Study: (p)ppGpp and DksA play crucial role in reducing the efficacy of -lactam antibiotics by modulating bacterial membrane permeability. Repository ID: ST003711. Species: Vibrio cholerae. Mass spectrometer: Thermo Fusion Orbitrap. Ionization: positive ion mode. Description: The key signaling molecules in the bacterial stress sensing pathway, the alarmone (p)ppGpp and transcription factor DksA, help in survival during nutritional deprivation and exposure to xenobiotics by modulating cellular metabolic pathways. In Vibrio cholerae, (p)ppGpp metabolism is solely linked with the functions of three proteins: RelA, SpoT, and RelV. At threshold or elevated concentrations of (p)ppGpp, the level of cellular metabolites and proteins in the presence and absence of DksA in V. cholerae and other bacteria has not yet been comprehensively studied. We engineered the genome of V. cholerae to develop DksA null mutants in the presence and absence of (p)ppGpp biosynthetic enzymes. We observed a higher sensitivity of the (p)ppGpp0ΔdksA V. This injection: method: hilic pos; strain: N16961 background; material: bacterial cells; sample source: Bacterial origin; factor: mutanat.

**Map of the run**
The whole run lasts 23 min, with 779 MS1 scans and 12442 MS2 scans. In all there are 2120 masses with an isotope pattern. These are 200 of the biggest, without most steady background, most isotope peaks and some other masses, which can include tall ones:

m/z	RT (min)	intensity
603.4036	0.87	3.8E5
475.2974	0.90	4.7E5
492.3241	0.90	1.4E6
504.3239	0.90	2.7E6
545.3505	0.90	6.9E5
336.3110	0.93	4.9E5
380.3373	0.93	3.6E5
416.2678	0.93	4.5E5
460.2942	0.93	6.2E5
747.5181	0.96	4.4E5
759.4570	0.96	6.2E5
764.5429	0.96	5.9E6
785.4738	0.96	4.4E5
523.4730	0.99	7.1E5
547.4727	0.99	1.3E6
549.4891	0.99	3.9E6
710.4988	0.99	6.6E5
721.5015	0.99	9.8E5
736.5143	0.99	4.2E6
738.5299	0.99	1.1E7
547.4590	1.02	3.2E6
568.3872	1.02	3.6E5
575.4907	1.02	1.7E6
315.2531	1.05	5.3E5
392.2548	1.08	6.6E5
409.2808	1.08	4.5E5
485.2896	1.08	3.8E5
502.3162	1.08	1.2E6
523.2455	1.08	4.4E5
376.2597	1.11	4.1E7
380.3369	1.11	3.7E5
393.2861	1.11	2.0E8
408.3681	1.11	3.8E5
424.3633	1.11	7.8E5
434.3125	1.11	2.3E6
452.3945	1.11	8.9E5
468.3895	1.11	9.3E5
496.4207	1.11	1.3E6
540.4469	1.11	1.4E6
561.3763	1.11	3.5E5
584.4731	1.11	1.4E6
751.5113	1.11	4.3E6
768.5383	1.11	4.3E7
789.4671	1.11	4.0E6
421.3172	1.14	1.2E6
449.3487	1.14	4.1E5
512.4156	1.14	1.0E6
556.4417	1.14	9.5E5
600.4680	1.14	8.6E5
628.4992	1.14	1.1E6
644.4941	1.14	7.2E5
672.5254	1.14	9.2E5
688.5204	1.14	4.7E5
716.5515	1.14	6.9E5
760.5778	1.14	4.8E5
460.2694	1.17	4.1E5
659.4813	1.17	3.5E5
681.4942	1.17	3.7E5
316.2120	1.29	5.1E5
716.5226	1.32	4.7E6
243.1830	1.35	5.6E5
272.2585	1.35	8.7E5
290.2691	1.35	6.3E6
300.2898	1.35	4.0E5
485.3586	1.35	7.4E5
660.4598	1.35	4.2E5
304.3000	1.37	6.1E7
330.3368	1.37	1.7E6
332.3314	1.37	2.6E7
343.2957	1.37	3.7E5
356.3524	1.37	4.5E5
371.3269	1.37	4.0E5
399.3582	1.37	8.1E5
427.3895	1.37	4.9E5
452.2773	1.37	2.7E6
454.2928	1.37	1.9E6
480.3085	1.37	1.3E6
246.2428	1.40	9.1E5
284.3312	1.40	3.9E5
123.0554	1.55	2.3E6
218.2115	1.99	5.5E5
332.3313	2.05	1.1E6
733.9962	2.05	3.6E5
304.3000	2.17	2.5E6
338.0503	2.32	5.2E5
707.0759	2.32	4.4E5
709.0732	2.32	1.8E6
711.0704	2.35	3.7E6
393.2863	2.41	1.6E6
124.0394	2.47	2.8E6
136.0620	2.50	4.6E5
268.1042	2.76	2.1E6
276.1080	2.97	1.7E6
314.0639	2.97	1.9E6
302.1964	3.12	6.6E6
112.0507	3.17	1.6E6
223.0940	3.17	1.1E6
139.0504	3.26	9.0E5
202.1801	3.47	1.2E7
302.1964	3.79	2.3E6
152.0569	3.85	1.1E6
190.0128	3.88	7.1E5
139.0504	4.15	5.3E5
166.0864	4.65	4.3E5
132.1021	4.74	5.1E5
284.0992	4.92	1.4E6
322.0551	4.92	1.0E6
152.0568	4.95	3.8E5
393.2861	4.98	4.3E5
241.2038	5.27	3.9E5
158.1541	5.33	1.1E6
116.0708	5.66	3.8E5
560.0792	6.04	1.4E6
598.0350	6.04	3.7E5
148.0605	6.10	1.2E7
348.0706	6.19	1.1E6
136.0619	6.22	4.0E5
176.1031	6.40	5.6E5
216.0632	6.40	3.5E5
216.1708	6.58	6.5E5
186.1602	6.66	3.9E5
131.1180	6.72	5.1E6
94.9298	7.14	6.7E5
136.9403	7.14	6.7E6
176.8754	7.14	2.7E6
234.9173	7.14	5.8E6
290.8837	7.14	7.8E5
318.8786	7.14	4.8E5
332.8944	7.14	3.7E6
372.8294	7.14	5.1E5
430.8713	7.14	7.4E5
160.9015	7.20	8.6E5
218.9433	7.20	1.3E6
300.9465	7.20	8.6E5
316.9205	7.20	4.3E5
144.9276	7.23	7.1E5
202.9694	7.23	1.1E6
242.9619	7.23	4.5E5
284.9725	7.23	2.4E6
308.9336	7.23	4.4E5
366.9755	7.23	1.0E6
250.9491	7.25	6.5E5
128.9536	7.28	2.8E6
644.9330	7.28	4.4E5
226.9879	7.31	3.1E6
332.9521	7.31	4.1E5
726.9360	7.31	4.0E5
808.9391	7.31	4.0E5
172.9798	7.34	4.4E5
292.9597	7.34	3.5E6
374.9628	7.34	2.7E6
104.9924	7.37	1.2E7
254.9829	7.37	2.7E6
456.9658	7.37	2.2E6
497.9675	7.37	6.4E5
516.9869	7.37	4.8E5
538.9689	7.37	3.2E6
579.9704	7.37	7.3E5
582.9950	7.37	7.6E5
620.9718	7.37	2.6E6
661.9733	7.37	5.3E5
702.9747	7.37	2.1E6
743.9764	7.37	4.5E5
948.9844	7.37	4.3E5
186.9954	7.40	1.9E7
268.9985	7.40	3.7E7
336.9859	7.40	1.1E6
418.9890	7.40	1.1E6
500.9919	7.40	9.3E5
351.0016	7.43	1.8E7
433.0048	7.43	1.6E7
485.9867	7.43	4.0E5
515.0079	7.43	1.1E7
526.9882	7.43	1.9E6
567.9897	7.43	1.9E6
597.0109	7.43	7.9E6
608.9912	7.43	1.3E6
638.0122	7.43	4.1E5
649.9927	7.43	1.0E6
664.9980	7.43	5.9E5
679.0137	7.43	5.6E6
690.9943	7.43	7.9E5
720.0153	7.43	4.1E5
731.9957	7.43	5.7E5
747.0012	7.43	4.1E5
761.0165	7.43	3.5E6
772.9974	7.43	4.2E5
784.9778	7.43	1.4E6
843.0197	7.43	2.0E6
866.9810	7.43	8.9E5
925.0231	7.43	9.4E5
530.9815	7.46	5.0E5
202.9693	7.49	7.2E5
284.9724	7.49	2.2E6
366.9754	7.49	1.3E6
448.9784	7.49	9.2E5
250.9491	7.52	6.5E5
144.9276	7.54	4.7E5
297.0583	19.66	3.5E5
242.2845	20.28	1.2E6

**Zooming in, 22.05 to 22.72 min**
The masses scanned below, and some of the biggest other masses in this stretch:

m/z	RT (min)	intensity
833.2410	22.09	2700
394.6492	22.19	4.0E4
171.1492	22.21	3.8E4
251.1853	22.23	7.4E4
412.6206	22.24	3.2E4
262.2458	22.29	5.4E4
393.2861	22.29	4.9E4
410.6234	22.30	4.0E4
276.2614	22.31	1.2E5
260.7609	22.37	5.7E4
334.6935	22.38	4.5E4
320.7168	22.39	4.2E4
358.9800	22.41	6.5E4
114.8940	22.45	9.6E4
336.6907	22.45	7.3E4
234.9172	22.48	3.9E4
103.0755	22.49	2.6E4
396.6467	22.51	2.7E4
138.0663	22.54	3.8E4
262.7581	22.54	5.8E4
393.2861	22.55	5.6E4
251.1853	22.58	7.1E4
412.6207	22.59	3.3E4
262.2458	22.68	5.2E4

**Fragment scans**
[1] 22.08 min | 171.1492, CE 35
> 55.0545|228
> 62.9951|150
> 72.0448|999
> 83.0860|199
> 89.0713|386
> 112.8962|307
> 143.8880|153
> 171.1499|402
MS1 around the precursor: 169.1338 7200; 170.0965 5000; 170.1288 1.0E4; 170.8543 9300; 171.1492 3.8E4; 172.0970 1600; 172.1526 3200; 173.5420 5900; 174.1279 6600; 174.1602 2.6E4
[M+H]+ of C9H18N2O; best candidate, uncertain: 3-Cyclohexyl-1,1-dimethylurea, CN(C)C(=O)NC1CCCCC1.
Peak formulas, by exact mass:
- 55.0545 C4H7+
- 72.0448 C3H6NO+ (C6H13N lost)
- 83.0860 C6H11+ (C3H8N2O lost)
- 89.0713 C3H9N2O+ (C6H10 lost)
- 171.1499 C9H19N2O+ (precursor)
Chance of each structure for C9H18N2O [M+H]+:
- 3-Cyclohexyl-1,1-dimethylurea, CN(C)C(=O)NC1CCCCC1 (0.59)
- N,N,4,4,6-pentamethyl-5,6-dihydro-1,3-oxazin-2-amine, CC1CC(C)(C)N=C(N(C)C)O1 (0.05)
- none of these (0.36)

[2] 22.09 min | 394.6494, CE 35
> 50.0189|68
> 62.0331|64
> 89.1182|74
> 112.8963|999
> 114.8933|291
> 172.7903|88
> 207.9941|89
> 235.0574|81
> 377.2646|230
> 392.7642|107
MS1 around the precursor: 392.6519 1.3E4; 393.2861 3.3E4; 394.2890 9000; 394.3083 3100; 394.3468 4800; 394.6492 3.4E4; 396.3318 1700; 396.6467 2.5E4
Likely inorganic or metal-containing ion. This scan alone may not settle the call.

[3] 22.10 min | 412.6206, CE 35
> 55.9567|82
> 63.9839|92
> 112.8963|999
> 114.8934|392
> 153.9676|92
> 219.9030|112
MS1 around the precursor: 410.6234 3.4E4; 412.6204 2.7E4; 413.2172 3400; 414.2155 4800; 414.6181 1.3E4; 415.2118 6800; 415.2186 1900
Likely inorganic or metal-containing ion.

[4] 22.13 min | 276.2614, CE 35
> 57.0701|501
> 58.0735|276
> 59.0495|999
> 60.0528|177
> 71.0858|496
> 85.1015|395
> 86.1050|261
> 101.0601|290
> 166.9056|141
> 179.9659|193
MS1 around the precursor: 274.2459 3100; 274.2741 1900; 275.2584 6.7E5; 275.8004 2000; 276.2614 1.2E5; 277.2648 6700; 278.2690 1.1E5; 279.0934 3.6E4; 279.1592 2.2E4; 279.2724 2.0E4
Ion C16H35O3+, likely [M+H]+ of C16H34O3; structure open. What was isolated is the M+1 isotope of that ion.

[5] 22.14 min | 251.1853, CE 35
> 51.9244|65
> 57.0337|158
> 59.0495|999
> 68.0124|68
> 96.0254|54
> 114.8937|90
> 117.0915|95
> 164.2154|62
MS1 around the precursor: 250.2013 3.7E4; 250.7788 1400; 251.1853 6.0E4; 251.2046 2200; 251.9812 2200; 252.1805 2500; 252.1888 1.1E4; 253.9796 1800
[M+H]+ of C12H26O5; a weak lead is Tetrapropylene glycol, CC(O)COC(C)COC(C)COC(C)CO or something close to it. Class: Organooxygen compounds.
Peak formulas, by exact mass:
- 57.0337 C3H5O+
- 59.0495 C3H7O+
- 117.0915 C6H13O2+
Chance of each structure for C12H26O5 [M+H]+:
- Tetrapropylene glycol, CC(O)COC(C)COC(C)COC(C)CO (0.32)
- CC(O)COCC(C)OC(C)COCC(C)O (0.07)
- 1-[2-[2-(2-hydroxypropoxy)propoxy]propoxy]propan-2-ol, CC(O)COCC(C)OCC(C)OCC(C)O (0.06)
- 3-[3-[3-(3-hydroxypropoxy)propoxy]propoxy]propan-1-ol, OCCCOCCCOCCCOCCCO (0.04)
- none of these (0.51)

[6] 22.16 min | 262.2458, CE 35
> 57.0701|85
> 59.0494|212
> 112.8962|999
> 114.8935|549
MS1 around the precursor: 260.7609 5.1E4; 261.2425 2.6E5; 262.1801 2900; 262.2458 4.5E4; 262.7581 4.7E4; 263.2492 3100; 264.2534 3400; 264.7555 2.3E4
The ion is C15H33O3+. What was isolated is the M+1 isotope of that ion. The spectrum may be mixed.

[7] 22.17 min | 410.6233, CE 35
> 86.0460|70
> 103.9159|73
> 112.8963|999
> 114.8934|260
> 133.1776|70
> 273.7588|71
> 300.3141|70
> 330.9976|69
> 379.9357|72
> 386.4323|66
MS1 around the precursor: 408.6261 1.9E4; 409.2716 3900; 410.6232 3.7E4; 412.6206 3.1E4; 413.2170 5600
Likely inorganic or metal-containing ion.

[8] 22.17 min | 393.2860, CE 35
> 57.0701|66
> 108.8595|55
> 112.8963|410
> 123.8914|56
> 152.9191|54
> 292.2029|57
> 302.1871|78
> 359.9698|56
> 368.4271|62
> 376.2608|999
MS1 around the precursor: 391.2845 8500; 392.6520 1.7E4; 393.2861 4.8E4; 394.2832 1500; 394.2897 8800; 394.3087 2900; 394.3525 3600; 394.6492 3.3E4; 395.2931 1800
Best ion formula, uncertain: C21H37N4O3+. This scan alone may not settle the call.
Peak formulas, by exact mass:
- 57.0701 C4H9+
- 292.2029 C16H26N3O2+
- 376.2608 C21H34N3O3+ (NH3 lost)

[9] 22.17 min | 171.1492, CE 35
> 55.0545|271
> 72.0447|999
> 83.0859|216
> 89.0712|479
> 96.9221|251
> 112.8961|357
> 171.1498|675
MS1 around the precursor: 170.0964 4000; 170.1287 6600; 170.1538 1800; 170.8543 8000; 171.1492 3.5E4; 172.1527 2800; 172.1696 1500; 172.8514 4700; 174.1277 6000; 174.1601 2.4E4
[M+H]+ of C9H18N2O; best candidate, uncertain: 3-Cyclohexyl-1,1-dimethylurea, CN(C)C(=O)NC1CCCCC1.
Peak formulas, by exact mass:
- 55.0545 C4H7+
- 72.0447 C3H6NO+ (C6H13N lost)
- 83.0859 C6H11+ (C3H8N2O lost)
- 89.0712 C3H9N2O+ (C6H10 lost)
- 171.1498 C9H19N2O+ (precursor)
Chance of each structure for C9H18N2O [M+H]+:
- 3-Cyclohexyl-1,1-dimethylurea, CN(C)C(=O)NC1CCCCC1 (0.59)
- N,N,4,4,6-pentamethyl-5,6-dihydro-1,3-oxazin-2-amine, CC1CC(C)(C)N=C(N(C)C)O1 (0.05)
- none of these (0.36)

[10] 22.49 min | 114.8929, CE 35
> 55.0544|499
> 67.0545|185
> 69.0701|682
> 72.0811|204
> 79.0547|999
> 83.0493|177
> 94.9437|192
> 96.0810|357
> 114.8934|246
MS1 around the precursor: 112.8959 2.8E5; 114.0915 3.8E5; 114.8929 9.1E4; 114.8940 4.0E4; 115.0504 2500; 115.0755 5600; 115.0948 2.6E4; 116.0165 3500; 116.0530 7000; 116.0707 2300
No annotation.

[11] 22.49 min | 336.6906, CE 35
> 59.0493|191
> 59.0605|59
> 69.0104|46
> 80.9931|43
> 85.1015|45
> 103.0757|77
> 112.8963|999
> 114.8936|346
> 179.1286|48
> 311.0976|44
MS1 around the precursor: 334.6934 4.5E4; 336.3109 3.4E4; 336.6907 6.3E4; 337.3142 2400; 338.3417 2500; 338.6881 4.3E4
Likely inorganic or metal-containing ion.

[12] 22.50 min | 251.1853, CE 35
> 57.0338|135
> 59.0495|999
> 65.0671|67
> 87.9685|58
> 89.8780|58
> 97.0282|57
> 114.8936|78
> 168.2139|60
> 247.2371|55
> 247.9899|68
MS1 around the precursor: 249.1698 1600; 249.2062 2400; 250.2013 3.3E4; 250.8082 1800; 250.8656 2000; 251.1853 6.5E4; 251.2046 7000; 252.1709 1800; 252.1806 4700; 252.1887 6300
[M+H]+ of C12H26O5; best candidate, uncertain: Tetrapropylene glycol, CC(O)COC(C)COC(C)COC(C)CO. Class: Organooxygen compounds.
Peak formulas, by exact mass:
- 57.0338 C3H5O+
- 59.0495 C3H7O+
- 97.0282 C5H5O2+
Chance of each structure for C12H26O5 [M+H]+:
- Tetrapropylene glycol, CC(O)COC(C)COC(C)COC(C)CO (0.65)
- CC(O)COC(C)COCC(C)OCC(C)O (0.04)
- none of these (0.31)

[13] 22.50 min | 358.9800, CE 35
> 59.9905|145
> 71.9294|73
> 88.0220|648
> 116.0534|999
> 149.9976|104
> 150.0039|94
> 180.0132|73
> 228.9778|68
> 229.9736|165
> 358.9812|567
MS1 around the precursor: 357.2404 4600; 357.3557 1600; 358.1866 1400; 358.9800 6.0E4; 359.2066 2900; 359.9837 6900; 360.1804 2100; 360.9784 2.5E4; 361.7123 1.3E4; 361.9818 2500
Reads as aluminium adduct ion (AlC15H8O7S+).

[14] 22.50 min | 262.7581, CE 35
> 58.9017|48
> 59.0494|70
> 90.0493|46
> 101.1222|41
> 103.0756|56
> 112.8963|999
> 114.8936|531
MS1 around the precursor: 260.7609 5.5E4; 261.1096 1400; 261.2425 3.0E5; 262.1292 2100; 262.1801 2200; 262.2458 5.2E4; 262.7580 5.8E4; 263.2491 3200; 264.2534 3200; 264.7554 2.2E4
Likely inorganic or metal-containing ion. This scan alone may not settle the call. The spectrum may be mixed.

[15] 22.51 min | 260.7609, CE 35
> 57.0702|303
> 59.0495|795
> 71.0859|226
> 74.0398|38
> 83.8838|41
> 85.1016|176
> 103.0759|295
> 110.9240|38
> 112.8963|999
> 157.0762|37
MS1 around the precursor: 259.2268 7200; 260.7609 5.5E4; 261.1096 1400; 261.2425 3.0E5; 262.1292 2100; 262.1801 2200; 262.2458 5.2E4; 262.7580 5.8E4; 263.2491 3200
Not annotated. The spectrum may be mixed.

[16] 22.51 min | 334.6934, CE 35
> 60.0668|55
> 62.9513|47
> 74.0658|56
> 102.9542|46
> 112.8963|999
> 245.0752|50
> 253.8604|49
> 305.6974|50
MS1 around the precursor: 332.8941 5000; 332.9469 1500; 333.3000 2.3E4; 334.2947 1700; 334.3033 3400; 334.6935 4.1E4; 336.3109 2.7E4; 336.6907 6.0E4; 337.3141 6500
Likely inorganic or metal-containing ion.

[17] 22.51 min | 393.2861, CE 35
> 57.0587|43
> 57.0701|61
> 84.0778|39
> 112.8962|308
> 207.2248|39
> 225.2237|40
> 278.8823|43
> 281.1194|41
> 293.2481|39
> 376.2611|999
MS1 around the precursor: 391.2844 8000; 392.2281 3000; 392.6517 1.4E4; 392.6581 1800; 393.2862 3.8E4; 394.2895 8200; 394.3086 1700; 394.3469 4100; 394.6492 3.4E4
Best ion formula, uncertain: C21H37N4O3+. This scan alone may not settle the call.
Peak formulas, by exact mass:
- 57.0701 C4H9+
- 376.2611 C21H34N3O3+ (NH3 lost)

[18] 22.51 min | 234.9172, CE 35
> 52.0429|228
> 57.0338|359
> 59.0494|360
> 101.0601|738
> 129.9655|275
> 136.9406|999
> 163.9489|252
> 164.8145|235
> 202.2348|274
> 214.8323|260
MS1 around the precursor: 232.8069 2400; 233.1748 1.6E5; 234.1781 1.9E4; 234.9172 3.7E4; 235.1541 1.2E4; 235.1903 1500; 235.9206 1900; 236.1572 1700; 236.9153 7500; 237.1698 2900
Losses from the precursor: H3PO4 to 136.9406.

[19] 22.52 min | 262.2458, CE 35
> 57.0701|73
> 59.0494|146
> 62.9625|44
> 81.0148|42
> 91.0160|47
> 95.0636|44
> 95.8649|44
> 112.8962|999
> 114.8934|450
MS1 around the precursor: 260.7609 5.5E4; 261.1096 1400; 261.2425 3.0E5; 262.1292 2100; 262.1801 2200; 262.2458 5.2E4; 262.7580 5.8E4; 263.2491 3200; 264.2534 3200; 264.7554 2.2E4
The ion is C15H33O3+. What was isolated is the M+1 isotope of that ion. The spectrum may be mixed.

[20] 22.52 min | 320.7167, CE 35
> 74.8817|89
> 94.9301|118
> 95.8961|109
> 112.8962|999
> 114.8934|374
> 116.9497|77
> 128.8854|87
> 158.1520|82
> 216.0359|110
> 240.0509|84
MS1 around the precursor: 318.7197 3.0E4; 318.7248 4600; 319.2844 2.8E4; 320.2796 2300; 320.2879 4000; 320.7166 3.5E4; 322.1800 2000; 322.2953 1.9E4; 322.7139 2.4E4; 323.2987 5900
Likely inorganic or metal-containing ion. This scan alone may not settle the call.

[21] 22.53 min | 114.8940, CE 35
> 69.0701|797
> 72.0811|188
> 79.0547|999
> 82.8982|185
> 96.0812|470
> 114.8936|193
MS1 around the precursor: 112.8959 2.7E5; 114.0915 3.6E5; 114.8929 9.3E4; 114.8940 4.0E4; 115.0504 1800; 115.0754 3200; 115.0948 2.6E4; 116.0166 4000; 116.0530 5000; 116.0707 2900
No annotation.

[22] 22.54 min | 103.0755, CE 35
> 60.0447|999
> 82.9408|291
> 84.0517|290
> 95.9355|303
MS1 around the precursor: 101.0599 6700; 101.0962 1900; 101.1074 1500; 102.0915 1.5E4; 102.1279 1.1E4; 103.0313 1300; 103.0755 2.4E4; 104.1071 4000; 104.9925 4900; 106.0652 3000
Ion C5H11O2+, likely [M+H]+ of C5H10O2; structure open. Some main peaks are unassigned, so the spectrum may be mixed.

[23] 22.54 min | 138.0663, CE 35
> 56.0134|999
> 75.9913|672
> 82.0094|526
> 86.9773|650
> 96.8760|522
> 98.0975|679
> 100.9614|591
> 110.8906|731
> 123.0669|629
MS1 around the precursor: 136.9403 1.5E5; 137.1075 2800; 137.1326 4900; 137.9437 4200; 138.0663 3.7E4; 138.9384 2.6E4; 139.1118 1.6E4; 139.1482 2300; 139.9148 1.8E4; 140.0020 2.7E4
Ion C6H8N3O+, likely [M+H]+ of C6H7N3O; structure open. Some main peaks are unassigned, so the spectrum may be mixed.

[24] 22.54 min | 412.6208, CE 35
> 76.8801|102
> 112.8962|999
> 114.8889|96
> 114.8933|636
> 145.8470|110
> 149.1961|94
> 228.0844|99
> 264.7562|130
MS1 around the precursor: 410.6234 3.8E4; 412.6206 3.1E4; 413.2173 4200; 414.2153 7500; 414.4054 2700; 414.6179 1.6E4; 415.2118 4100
Likely inorganic or metal-containing ion.

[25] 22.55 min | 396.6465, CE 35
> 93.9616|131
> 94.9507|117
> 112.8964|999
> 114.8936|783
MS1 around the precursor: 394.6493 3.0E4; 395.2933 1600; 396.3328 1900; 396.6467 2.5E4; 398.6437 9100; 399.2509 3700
Likely inorganic or metal-containing ion. This scan alone may not settle the call.

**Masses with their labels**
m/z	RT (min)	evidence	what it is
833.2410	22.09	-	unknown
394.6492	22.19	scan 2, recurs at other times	probably an inorganic or metal-containing ion (perhaps background, or a peak's tail)
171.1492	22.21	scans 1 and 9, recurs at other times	tentatively 3-Cyclohexyl-1,1-dimethylurea, C9H18N2O [M+H]+ (perhaps background, or a peak's tail)
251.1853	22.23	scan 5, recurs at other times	tentatively Tetrapropylene glycol or an isomer, C12H26O5 [M+H]+, usually a lab contaminant (perhaps background, or a peak's tail)
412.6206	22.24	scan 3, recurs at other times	probably an inorganic or metal-containing ion (perhaps background, or a peak's tail)
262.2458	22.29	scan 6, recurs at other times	perhaps an isotope peak of C15H33O3+ (perhaps background, or a peak's tail)
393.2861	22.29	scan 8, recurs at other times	tentatively C21H37N4O3+ (perhaps background, or a peak's tail)
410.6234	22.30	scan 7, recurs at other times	probably an inorganic or metal-containing ion (perhaps background, or a peak's tail)
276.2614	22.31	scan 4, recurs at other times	perhaps an isotope peak of C16H35O3+ (perhaps background, or a peak's tail)
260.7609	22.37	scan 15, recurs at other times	unknown (perhaps background, or a peak's tail)
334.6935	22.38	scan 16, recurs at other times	probably an inorganic or metal-containing ion (perhaps background, or a peak's tail)
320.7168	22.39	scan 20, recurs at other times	probably an inorganic or metal-containing ion (perhaps background, or a peak's tail)
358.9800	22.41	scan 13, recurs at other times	probably an aluminium adduct ion (perhaps background, or a peak's tail)
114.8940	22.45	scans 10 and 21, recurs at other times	unknown (perhaps background, or a peak's tail)
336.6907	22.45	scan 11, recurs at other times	probably an inorganic or metal-containing ion (perhaps background, or a peak's tail)
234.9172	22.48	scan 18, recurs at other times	unknown (perhaps background, or a peak's tail)
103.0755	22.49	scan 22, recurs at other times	probably C5H10O2 [M+H]+ (the spectrum may be mixed) (perhaps background, or a peak's tail)
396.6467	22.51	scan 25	probably an inorganic or metal-containing ion
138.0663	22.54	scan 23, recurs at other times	probably C6H7N3O [M+H]+ (the spectrum may be mixed) (perhaps background, or a peak's tail)
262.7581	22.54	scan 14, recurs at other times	probably an inorganic or metal-containing ion (perhaps background, or a peak's tail)
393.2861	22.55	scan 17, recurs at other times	tentatively C21H37N4O3+ (perhaps background, or a peak's tail)
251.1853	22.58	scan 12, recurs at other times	tentatively Tetrapropylene glycol, C12H26O5 [M+H]+, usually a lab contaminant (perhaps background, or a peak's tail)
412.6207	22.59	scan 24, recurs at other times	probably an inorganic or metal-containing ion (perhaps background, or a peak's tail)
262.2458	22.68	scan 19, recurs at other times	perhaps an isotope peak of C15H33O3+ (perhaps background, or a peak's tail)